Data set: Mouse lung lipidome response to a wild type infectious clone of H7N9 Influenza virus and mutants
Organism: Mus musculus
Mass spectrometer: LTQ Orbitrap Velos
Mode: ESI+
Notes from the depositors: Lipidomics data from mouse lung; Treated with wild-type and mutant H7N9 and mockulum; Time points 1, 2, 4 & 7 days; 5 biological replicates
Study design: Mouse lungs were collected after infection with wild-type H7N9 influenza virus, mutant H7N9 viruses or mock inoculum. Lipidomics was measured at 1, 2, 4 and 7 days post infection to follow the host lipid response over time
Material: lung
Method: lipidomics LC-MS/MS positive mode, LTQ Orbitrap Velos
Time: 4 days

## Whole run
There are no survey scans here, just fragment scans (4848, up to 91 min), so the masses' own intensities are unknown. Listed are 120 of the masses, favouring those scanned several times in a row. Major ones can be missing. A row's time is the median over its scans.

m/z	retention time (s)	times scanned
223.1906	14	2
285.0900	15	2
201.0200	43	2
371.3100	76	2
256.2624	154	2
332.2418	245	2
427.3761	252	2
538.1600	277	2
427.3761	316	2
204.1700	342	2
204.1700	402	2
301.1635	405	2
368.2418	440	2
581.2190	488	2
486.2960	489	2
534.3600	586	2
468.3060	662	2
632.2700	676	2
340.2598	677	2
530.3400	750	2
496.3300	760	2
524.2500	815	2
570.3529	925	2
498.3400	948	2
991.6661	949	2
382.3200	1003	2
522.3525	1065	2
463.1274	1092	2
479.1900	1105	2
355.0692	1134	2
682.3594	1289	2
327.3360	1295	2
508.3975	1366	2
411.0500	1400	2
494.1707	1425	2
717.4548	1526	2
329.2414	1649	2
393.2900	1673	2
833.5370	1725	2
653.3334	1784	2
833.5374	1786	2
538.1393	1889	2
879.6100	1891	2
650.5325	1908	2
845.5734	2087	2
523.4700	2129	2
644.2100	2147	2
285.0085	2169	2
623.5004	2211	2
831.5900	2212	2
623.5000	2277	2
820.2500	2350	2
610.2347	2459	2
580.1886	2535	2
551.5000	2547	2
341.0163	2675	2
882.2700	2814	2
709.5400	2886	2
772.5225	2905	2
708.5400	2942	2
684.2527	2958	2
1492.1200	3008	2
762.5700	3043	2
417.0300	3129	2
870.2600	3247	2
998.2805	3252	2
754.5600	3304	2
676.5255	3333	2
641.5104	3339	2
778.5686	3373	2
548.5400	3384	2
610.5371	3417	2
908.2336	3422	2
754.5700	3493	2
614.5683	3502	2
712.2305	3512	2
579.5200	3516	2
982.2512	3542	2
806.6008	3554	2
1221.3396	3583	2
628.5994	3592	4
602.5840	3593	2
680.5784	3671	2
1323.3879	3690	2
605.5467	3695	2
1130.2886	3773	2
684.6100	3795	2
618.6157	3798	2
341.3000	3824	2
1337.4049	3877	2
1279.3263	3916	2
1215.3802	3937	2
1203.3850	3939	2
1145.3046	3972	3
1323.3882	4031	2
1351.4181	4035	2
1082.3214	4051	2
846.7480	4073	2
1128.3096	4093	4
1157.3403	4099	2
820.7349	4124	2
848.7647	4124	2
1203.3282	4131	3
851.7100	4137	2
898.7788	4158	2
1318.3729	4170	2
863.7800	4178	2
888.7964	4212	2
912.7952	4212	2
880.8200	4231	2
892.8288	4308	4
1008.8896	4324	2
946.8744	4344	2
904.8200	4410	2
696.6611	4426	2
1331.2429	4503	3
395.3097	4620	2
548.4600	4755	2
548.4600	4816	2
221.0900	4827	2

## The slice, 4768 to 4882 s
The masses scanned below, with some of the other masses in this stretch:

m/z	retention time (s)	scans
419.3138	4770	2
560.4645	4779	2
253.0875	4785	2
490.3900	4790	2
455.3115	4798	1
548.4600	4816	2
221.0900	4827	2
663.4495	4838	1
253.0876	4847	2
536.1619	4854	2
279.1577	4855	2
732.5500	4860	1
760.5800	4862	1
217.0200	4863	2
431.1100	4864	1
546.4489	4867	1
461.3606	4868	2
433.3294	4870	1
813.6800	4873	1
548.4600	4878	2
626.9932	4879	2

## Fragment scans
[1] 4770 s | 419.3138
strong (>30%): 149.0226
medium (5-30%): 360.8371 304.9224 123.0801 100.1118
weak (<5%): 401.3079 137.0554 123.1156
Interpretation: Best ion formula, uncertain: C26H43O4+.
Assigned peaks: 149.0226 C8H5O3+; 123.1156 C9H15+; 123.0801 C8H11O+

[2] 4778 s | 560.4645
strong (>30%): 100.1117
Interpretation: Best ion formula, uncertain: C35H62NO4+.
Assigned peaks: 100.1117 C6H14N+

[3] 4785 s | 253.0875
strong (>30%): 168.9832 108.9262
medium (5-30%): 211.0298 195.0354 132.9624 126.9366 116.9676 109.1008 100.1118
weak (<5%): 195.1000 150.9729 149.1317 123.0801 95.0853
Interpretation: Low-mass fragments fit 109.1008 C8H13+.

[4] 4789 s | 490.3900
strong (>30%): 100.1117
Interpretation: Candidate ion formulas, none certain: C27H56NO4S+, score 0.32. Low-mass fragments fit 100.1117 C6H14N+.

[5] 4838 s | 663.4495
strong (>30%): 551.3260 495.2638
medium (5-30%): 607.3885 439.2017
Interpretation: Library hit: Tris(2,4-di-tert-butylphenyl)phosphate; C42H63O4P; [M+H]+; c1(C(C)(C)C)cc(C(C)(C)C)ccc1OP(=O)(Oc1ccc(C(C)(C)C)cc1C(C)(C)C)Oc1ccc(C(C)(C)C)cc1C(C)(C)C.
Assigned peaks: 607.3885 C38H56O4P+ (C4H8 lost); 551.3260 C34H48O4P+; 495.2638 C30H40O4P+; 439.2017 C26H32O4P+

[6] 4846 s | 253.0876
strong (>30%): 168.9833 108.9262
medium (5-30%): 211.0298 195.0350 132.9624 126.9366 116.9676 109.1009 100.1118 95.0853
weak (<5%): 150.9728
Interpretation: Low-mass fragments fit 109.1009 C8H13+, 95.0853 C7H11+.

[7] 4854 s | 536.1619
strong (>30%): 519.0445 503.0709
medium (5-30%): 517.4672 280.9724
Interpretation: Reads as siloxane background ion. A better scan would help confirm this.

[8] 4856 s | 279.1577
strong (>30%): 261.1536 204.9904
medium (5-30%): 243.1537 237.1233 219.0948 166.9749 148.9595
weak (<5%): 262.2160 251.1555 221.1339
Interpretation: Ion formula C16H23O4+; adduct and structure open. A better scan would help confirm this. Much of the strong signal is not assigned to this ion.

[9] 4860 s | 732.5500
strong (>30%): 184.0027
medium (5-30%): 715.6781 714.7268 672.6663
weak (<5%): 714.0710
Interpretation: Best ion formula, uncertain: C40H79NO8P+.

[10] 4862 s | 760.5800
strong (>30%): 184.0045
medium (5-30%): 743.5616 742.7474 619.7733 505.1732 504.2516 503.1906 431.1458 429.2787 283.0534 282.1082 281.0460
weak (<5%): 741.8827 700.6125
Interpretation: Best ion formula, uncertain: C42H83NO8P+. A better scan would help confirm this.

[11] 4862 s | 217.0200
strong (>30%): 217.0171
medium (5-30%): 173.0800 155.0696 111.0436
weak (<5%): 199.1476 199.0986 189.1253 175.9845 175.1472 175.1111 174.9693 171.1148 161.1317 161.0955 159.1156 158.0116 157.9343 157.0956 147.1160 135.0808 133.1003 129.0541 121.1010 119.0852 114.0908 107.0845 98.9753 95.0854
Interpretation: Unknown.

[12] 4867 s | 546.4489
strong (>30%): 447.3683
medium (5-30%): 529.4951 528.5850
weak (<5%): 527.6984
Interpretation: Best ion formula, uncertain: C34H60NO4+. A better scan would help confirm this.
Assigned peaks: 447.3683 C28H49NO3+•

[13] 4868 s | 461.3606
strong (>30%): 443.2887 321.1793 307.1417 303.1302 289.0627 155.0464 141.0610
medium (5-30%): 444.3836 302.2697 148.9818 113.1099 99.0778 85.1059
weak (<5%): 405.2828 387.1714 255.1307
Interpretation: Ion formula C29H49O4+; adduct and structure open. A better scan would help confirm this. Much of the strong signal is not assigned to this ion.

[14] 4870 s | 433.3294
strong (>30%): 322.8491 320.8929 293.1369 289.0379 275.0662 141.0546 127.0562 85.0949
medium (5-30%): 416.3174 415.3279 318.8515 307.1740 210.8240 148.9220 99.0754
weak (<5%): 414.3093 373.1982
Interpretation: Best ion formula, uncertain: C27H45O4+. Another ion of the same compound would help confirm this. Much of the strong signal is not assigned to this ion.

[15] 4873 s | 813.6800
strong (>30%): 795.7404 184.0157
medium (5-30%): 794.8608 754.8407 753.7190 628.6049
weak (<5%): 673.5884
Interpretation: Best ion formula, uncertain: C47H94N2O6P+.
Assigned peaks: 673.5884 C40H82O5P+; 184.0157 C7H7NO3P+

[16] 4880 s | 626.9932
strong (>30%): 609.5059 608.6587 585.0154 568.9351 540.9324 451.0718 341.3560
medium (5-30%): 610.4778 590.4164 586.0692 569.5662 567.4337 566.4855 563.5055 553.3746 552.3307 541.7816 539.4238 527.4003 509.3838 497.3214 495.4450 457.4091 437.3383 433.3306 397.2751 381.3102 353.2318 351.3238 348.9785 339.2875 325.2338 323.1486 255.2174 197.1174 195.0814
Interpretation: Reads as inorganic or metal-containing ion. A better scan would help confirm this.

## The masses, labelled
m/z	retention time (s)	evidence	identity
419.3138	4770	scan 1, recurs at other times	tentatively C26H43O4+ (perhaps background, or a peak's tail)
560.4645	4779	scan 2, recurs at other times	tentatively C35H62NO4+ (perhaps background, or a peak's tail)
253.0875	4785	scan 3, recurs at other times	no label (perhaps background, or a peak's tail)
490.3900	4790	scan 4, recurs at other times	no label (perhaps background, or a peak's tail)
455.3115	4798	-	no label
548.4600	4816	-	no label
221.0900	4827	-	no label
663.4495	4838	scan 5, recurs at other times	putatively Tris(2,4-di-tert-butylphenyl)phosphate, C42H63O4P [M+H]+, usually a lab contaminant (perhaps background, or a peak's tail)
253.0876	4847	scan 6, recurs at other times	no label (perhaps background, or a peak's tail)
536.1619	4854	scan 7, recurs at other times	probably a siloxane background ion (perhaps background, or a peak's tail)
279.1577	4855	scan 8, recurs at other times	probably C16H23O4+ (the spectrum may be mixed) (perhaps background, or a peak's tail)
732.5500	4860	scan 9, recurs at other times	tentatively C40H79NO8P+ (perhaps background, or a peak's tail)
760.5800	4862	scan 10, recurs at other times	tentatively C42H83NO8P+ (perhaps background, or a peak's tail)
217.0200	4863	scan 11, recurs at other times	no label (perhaps background, or a peak's tail)
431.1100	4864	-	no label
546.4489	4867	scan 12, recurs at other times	tentatively C34H60NO4+ (perhaps background, or a peak's tail)
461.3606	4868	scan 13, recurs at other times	probably C29H49O4+ (the spectrum may be mixed) (perhaps background, or a peak's tail)
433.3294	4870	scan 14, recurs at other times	tentatively C27H45O4+ (the spectrum may be mixed) (perhaps background, or a peak's tail)
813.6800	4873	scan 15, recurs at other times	tentatively C47H94N2O6P+ (perhaps background, or a peak's tail)
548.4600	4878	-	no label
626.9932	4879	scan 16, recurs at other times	probably an inorganic or metal-containing ion (perhaps background, or a peak's tail)